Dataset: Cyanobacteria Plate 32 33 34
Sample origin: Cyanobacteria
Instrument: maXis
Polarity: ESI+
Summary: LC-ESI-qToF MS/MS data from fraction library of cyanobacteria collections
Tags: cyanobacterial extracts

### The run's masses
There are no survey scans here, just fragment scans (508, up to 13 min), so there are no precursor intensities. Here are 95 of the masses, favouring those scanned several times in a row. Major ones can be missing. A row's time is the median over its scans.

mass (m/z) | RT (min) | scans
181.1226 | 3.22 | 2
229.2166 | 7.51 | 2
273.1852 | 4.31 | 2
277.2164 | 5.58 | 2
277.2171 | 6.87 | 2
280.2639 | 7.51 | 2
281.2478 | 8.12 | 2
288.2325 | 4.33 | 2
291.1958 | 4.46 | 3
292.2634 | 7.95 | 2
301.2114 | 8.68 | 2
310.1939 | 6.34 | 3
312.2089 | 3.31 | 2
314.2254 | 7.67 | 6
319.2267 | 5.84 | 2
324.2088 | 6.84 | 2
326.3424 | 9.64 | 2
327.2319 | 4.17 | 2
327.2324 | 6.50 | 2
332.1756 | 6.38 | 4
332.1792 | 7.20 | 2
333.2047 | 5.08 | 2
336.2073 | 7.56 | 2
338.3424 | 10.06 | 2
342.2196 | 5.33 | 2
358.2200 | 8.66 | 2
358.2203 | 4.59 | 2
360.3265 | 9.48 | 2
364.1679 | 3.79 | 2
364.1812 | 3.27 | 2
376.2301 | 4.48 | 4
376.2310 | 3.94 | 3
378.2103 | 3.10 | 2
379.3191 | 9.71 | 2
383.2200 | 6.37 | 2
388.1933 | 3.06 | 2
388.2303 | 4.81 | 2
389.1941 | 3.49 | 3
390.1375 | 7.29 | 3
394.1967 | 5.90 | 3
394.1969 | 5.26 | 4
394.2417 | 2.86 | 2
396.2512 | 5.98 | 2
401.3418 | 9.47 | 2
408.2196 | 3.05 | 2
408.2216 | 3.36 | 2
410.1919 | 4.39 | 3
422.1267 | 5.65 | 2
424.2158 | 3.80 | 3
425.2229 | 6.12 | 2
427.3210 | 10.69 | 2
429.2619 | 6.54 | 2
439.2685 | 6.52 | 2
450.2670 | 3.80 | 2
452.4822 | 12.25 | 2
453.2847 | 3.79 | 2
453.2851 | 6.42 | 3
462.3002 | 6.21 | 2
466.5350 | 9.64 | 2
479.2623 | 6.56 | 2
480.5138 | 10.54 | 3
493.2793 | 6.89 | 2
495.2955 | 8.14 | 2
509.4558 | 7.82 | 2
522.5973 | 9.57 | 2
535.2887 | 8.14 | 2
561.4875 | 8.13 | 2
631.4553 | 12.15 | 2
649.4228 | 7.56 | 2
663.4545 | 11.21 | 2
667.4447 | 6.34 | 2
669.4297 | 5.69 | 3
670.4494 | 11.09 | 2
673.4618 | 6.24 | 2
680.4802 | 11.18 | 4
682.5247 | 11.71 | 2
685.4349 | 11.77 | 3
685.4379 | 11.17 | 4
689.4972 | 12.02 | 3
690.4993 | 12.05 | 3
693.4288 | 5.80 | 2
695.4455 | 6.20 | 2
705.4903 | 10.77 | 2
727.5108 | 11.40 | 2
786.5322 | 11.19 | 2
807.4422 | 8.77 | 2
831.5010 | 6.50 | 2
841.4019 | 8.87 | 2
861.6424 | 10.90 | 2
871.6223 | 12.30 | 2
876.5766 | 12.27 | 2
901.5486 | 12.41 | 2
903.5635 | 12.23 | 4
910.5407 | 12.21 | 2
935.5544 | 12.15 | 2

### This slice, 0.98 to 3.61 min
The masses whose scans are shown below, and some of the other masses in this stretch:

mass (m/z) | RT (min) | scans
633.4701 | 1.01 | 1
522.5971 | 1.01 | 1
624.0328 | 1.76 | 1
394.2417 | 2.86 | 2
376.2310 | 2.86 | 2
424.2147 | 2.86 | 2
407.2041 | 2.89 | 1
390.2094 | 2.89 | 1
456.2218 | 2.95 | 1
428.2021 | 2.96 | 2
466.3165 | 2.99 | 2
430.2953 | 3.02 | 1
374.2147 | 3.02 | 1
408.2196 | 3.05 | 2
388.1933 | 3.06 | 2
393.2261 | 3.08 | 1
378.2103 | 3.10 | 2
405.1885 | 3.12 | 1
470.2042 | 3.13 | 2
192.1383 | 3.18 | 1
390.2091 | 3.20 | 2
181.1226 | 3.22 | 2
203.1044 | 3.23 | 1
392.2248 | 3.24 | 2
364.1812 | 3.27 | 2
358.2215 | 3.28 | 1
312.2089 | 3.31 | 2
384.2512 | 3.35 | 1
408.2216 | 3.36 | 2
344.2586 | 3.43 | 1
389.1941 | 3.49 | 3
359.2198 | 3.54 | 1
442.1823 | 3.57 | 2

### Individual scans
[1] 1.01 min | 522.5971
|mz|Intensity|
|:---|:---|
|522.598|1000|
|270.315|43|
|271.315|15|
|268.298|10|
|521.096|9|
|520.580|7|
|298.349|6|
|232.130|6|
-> The ion is C36H76N+. Confidence 0.97. Likely class: Organonitrogen compounds.
Assigned peaks:
- m/z 270.315 C18H40N+
- m/z 298.349 C20H44N+
- m/z 522.598 C36H76N+ (precursor)

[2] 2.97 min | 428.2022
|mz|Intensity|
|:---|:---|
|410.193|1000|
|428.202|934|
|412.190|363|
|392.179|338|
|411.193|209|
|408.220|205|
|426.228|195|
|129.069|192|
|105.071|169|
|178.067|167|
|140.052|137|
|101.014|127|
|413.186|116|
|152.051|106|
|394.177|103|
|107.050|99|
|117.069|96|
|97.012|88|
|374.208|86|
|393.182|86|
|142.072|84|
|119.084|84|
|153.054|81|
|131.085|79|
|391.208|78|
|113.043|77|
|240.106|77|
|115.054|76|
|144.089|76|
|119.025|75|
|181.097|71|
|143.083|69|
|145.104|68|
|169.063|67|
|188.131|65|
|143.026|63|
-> Losses from the precursor: H2O to 410.193, 2 H2O to 392.179. Small ions: 131.085 C10H11+, 129.069 C10H9+, 115.054 C9H7+, 107.050 C7H7O+, 105.071 C8H9+. No formula scored well. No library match.

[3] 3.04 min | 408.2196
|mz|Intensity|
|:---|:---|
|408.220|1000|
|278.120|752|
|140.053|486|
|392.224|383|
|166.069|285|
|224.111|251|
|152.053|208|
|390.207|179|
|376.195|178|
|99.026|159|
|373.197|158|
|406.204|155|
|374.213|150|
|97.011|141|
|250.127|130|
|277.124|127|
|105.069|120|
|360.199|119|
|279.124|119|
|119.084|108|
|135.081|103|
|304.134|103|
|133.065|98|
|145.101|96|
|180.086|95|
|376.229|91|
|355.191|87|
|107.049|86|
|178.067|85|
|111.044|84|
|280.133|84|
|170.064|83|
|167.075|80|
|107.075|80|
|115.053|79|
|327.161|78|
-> Losses from the precursor: H2O to 390.207. Ranked ion formulas (unconfirmed): C22H34NO4S+, score 0.81. If right, neutral C22H33NO4S, [M+H]+. Under C22H34NO4S+: peaks explained: 390.207 C22H32NO3S+, 376.195 C21H30NO3S+, 360.199 C21H30NO2S+, 355.191 C19H31O4S+, 327.161 C17H27O4S+, 278.120 C15H20NO2S+, 277.124 C16H21O2S+, 250.127 C14H20NOS+, 224.111 C12H18NOS+, 170.064 C8H12NOS+, 166.069 C9H12NS+, 152.053 C8H10NS+, 145.101 C11H13+, 140.053 C7H10NS+, 135.081 C9H11O+, 133.065 C9H9O+, 115.053 C9H7+, 111.044 C6H7O2+, 107.049 C7H7O+, 99.026 C5H7S+, 97.011 C5H5S+. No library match.

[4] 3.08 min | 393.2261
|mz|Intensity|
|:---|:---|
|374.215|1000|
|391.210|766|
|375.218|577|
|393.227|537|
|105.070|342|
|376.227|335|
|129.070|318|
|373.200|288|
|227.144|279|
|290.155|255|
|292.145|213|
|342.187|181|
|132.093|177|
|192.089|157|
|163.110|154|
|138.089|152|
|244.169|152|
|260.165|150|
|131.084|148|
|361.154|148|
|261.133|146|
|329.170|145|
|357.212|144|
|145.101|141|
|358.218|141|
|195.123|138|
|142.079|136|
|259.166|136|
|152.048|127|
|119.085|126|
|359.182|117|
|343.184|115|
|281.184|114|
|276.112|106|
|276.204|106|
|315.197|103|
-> Small ions: 145.101 C11H13+, 129.070 C10H9+, 119.085 C9H11+, 105.070 C8H9+. No formula scored well. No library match.

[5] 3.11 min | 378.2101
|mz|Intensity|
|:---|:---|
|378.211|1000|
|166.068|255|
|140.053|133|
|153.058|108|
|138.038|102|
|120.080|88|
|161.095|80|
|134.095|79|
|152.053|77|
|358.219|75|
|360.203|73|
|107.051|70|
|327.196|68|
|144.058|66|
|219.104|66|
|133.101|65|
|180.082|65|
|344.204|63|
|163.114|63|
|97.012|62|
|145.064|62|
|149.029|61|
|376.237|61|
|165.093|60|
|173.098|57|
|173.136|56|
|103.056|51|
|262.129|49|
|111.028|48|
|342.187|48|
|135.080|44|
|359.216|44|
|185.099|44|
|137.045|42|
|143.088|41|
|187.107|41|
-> Ion formula probably C21H32NO3S+. Confidence 0.53.
Assigned peaks:
- m/z 120.080 C8H10N+
- m/z 133.101 C10H13+
- m/z 134.095 C9H12N+
- m/z 135.080 C9H11O+
- m/z 140.053 C7H10NS+
- m/z 143.088 C8H15S+
- m/z 144.058 C10H8O+•
- m/z 145.064 C10H9O+
- m/z 149.029 C8H7NS+•
- m/z 152.053 C8H10NS+
- m/z 153.058 C5H13O3S+
- m/z 161.095 C11H13O+
- m/z 166.068 C9H12NS+
- m/z 173.098 C9H17OS+
- m/z 173.136 C10H21S+
- m/z 185.099 C10H17OS+
- m/z 219.104 C10H19O3S+
- m/z 327.196 C21H27O3+
- m/z 342.187 C21H28NOS+ (loss of 2 H2O)
- m/z 378.211 C21H32NO3S+ (precursor)

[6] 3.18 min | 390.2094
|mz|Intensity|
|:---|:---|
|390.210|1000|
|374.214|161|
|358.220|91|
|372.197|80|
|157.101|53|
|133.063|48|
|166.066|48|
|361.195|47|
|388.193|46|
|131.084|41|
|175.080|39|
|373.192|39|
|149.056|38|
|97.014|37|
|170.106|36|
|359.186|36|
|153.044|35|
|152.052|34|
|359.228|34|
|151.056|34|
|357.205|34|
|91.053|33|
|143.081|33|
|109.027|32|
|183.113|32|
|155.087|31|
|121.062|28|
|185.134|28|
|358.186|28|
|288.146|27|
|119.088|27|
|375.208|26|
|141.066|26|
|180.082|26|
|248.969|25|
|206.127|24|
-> Losses from the precursor: H2O to 372.197. Small ions: 157.101 C12H13+, 143.081 C6H11N2O2+. No formula scored well. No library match.

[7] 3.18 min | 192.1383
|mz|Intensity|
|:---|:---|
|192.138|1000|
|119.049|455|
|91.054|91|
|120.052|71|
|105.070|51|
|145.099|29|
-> The ion is C12H18NO+. Confidence 1.00.
Assigned peaks:
- m/z 91.054 C7H7+
- m/z 105.070 C8H9+ (loss of C4H9NO)
- m/z 119.049 C8H7O+ (loss of C4H11N)
- m/z 192.138 C12H18NO+ (precursor)

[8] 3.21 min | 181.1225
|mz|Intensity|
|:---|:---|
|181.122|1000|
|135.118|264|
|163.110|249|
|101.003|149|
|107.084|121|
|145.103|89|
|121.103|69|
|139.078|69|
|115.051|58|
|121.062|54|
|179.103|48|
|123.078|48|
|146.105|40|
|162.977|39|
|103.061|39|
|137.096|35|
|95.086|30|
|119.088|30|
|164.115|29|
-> The ion is C11H17O2+. This scan alone may not settle the call.

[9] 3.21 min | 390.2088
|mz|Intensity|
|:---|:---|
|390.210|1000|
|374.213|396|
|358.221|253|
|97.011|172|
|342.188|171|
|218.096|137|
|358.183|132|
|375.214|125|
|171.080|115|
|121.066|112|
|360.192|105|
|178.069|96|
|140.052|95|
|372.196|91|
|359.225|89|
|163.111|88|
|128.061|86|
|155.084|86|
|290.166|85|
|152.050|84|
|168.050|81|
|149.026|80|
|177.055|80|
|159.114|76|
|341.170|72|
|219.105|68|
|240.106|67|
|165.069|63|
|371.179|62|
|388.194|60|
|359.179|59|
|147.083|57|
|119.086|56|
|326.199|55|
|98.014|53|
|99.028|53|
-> Losses from the precursor: H2O to 372.196, CH4O to 358.183. Small ions: 121.066 C8H9O+, 119.086 C9H11+. Ranked ion formulas (unconfirmed): C22H32NO3S+, score 0.49. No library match.

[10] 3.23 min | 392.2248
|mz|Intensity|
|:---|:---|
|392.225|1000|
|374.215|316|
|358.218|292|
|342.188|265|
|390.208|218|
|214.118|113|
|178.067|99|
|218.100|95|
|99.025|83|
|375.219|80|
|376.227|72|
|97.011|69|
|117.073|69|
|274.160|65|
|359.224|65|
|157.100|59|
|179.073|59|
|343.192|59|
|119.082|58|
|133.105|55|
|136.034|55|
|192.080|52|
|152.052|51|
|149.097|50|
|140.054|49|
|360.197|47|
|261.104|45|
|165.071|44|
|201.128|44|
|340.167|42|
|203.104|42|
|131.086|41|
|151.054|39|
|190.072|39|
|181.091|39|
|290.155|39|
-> Ion formula probably C22H34NO3S+. Confidence 0.51.
Assigned peaks:
- m/z 97.011 C5H5S+
- m/z 117.073 C6H13S+
- m/z 131.086 C10H11+
- m/z 133.105 C7H17S+
- m/z 136.034 C8H8S+•
- m/z 149.097 C10H13O+
- m/z 151.054 C12H7+
- m/z 152.052 C8H10NS+
- m/z 165.071 C13H9+
- m/z 179.073 C7H15O3S+
- m/z 181.091 C10H15NS+•
- m/z 192.080 C14H10N+
- m/z 201.128 C14H17O+
- m/z 218.100 C13H16NS+
- m/z 274.160 C20H20N+
- m/z 342.188 C21H28NOS+
- m/z 360.197 C21H30NO2S+ (loss of CH4O)
- m/z 374.215 C22H32NO2S+ (loss of H2O)
- m/z 392.225 C22H34NO3S+ (precursor)

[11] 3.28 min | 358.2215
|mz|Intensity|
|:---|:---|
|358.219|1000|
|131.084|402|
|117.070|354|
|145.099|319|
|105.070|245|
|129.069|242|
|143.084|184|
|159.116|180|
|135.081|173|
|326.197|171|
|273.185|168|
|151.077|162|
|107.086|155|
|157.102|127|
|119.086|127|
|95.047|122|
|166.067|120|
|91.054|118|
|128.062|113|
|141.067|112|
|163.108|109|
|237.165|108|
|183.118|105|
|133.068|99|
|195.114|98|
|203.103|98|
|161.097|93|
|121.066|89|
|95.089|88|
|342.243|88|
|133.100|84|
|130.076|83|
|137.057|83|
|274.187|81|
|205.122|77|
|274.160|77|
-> Small ions: 159.116 C12H15+, 135.081 C9H11O+, 121.066 C8H9O+, 119.086 C9H11+, 117.070 C9H9+, 107.086 C8H11+, 105.070 C8H9+, 91.054 C7H7+. No formula scored well. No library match.

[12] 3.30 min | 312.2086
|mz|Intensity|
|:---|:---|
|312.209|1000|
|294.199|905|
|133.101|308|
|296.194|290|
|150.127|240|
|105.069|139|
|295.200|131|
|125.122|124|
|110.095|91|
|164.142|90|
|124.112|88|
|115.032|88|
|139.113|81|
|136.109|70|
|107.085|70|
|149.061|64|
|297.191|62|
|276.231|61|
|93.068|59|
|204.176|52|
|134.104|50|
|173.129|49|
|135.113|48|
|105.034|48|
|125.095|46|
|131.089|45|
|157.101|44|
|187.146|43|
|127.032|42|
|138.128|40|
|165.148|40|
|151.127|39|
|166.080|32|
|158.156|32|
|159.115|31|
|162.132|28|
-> Ion formula probably C18H31ClNO+. Confidence 0.59.
Assigned peaks:
- m/z 105.034 C7H5O+
- m/z 105.069 C8H9+
- m/z 107.085 C8H11+
- m/z 115.032 C6H8Cl+
- m/z 124.112 C8H14N+
- m/z 125.095 C8H13O+
- m/z 133.101 C10H13+
- m/z 138.128 C9H16N+
- m/z 139.113 C9H15O+
- m/z 150.127 C10H16N+
- m/z 157.101 C12H13+
- m/z 204.176 C14H22N+
- m/z 276.231 C18H30NO+ (loss of HCl)
- m/z 294.199 C18H29ClN+ (loss of H2O)
- m/z 312.209 C18H31ClNO+ (precursor)

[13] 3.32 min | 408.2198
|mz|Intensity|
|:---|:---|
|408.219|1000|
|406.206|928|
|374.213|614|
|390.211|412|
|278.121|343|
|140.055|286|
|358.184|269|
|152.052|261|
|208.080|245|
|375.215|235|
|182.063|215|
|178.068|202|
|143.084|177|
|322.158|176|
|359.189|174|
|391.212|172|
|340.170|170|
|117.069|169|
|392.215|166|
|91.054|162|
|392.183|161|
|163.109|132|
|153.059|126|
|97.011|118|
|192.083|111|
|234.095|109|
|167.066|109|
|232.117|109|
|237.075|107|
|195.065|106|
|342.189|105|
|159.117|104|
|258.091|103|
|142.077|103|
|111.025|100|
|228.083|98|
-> Ion formula probably C22H34NO4S+. This scan alone may not settle the call. Confidence 0.87.
Assigned peaks:
- m/z 91.054 C7H7+
- m/z 97.011 C5H5S+
- m/z 117.069 C9H9+
- m/z 142.077 C11H10+•
- m/z 152.052 C8H10NS+
- m/z 159.117 C12H15+
- m/z 178.068 C10H12NS+
- m/z 182.063 C9H12NOS+
- m/z 192.083 C11H14NS+
- m/z 195.065 C10H11O4+
- m/z 208.080 C11H14NOS+
- m/z 232.117 C14H18NS+
- m/z 234.095 C13H16NOS+
- m/z 258.091 C12H18O4S+•
- m/z 278.121 C15H20NO2S+
- m/z 322.158 C18H26O3S+•
- m/z 340.170 C18H28O4S+•
- m/z 342.189 C21H28NOS+
- m/z 358.184 C21H28NO2S+
- m/z 359.189 C21H29NO2S+•
- m/z 390.211 C22H32NO3S+ (loss of H2O)
- m/z 408.219 C22H34NO4S+ (precursor)

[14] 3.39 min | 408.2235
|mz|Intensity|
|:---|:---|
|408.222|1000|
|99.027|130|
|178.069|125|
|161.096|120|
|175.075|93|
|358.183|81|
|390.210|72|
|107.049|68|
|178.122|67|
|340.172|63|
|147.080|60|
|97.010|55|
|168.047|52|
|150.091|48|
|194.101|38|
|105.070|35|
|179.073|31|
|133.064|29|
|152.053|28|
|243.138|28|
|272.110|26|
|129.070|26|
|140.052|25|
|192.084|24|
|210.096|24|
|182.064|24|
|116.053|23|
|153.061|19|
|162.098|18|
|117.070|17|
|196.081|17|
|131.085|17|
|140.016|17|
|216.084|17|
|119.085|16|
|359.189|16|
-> Ion formula probably C22H34NO4S+. This scan alone may not settle the call. Confidence 0.54.
Assigned peaks:
- m/z 97.010 C5H5S+
- m/z 99.027 C5H7S+
- m/z 105.070 C8H9+
- m/z 107.049 C7H7O+
- m/z 116.053 C5H10NS+
- m/z 117.070 C9H9+
- m/z 119.085 C9H11+
- m/z 129.070 C10H9+
- m/z 131.085 C10H11+
- m/z 133.064 C9H9O+
- m/z 140.016 C6H6NOS+
- m/z 140.052 C7H10NS+
- m/z 147.080 C10H11O+
- m/z 150.091 C9H12NO+
- m/z 152.053 C8H10NS+
- m/z 153.061 C8H11NS+•
- m/z 161.096 C11H13O+
- m/z 168.047 C8H10NOS+
- m/z 175.075 C11H11O2+
- m/z 178.069 C10H12NS+
- m/z 178.122 C11H16NO+
- m/z 182.064 C9H12NOS+
- m/z 192.084 C11H14NS+
- m/z 194.101 C11H16NS+
- m/z 216.084 C13H14NS+
- m/z 243.138 C16H19O2+
- m/z 340.172 C21H26NOS+
- m/z 358.183 C21H28NO2S+
- m/z 390.210 C22H32NO3S+ (loss of H2O)
- m/z 408.222 C22H34NO4S+ (precursor)

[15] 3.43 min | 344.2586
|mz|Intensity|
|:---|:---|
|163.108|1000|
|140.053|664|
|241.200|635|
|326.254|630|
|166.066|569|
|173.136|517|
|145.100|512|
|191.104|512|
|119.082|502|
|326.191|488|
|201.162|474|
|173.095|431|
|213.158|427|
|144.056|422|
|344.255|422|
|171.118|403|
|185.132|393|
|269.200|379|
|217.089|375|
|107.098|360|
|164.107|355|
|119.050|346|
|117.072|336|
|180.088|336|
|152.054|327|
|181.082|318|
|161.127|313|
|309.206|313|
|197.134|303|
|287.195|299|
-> Ion formula probably C22H34NO2+. Some main peaks are unassigned, so the spectrum may be mixed.

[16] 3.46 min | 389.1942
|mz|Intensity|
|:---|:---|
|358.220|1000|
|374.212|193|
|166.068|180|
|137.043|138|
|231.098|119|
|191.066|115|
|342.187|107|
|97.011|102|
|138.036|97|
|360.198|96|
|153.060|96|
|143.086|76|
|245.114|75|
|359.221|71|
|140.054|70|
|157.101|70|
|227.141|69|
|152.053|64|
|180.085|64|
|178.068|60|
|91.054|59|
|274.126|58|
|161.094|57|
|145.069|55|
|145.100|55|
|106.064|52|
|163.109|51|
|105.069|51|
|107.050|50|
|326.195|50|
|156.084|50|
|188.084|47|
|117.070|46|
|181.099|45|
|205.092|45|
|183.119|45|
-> Ion formula probably C20H30NaO6+. This scan alone may not settle the call. Some main peaks are unassigned, so the spectrum may be mixed.

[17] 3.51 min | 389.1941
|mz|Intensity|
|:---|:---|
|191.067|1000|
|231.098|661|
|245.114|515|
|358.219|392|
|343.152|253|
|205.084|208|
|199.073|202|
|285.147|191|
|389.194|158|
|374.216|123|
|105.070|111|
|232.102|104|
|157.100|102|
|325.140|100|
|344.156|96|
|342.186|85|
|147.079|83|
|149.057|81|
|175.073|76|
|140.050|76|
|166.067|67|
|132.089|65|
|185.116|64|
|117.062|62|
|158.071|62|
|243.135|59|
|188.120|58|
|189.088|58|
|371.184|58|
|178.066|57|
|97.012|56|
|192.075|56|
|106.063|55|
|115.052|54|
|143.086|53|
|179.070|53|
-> Ion formula probably C20H30NaO6+. Confidence 0.58.
Assigned peaks:
- m/z 105.070 C8H9+
- m/z 143.086 C11H11+
- m/z 147.079 C10H11O+
- m/z 149.057 C7H10NaO2+
- m/z 157.100 C12H13+
- m/z 175.073 C9H12NaO2+
- m/z 179.070 C10H11O3+
- m/z 185.116 C8H18NaO3+
- m/z 189.088 C10H14NaO2+
- m/z 191.067 C9H12NaO3+
- m/z 199.073 C11H12NaO2+
- m/z 205.084 C10H14NaO3+
- m/z 231.098 C12H16NaO3+
- m/z 243.135 C14H20NaO2+
- m/z 245.114 C13H18NaO3+
- m/z 343.152 C18H24NaO5+ (loss of C2H6O)
- m/z 371.184 C20H28NaO5+ (loss of H2O)
- m/z 389.194 C20H30NaO6+ (precursor)

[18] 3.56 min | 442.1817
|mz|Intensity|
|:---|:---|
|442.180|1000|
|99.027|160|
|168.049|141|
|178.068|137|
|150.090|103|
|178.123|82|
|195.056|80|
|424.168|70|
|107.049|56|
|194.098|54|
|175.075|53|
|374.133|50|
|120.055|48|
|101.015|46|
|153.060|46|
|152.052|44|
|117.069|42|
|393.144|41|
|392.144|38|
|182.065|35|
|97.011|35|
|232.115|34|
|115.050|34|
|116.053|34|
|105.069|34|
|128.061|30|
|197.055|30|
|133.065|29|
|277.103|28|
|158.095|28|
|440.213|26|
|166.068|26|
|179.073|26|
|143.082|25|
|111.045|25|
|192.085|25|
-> Small ions: 111.045 C6H7O2+, 105.069 C8H9+. Ranked ion formulas (unconfirmed): C23H28N3O4S+, score 0.10. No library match.

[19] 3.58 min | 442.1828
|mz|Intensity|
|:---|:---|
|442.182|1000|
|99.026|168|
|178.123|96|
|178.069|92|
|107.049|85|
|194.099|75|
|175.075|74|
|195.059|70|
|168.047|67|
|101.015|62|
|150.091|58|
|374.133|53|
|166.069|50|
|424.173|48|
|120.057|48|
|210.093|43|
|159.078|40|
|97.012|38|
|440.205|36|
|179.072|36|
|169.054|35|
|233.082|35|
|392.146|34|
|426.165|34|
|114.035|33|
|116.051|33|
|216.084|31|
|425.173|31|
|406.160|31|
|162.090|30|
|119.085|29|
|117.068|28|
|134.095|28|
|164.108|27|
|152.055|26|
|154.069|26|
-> Losses from the precursor: H2O to 424.173, 2 H2O to 406.160. Small ions: 119.085 C9H11+. No formula scored well. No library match.

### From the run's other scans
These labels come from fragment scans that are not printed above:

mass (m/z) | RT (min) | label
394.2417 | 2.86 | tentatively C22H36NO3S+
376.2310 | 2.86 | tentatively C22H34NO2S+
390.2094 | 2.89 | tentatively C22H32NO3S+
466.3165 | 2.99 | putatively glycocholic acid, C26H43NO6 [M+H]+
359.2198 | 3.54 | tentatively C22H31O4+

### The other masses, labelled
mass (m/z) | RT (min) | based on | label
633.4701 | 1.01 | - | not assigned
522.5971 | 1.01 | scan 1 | C36H76N+
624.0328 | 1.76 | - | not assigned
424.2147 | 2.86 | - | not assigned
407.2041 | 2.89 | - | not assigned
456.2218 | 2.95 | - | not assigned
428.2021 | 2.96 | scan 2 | not assigned
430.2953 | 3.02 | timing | probably [M+H-2H2O]+ of the molecule that gives 466.3165 (putatively glycocholic acid)
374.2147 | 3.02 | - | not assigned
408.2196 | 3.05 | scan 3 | not assigned
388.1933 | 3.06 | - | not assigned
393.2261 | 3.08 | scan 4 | not assigned
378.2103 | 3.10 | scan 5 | tentatively C21H32NO3S+
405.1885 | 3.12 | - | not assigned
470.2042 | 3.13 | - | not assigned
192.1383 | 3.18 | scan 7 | C12H18NO+
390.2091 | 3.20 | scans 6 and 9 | not assigned
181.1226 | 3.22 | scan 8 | probably C11H17O2+
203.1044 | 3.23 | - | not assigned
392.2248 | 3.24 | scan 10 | tentatively C22H34NO3S+
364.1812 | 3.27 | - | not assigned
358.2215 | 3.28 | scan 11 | not assigned
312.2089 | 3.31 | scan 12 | tentatively C18H31ClNO+
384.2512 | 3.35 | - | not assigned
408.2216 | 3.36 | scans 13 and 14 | tentatively C22H34NO4S+
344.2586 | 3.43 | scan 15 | tentatively C22H34NO2+ (the spectrum may be mixed)
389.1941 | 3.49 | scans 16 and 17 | tentatively C20H30NaO6+ (the spectrum may be mixed)
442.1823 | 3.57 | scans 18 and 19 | not assigned

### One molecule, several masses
- At 2.99 min, 2 masses probably come from one molecule, putatively glycocholic acid (C26H43NO6): 466.3165 [M+H]+ and 430.2953 [M+H-2H2O]+.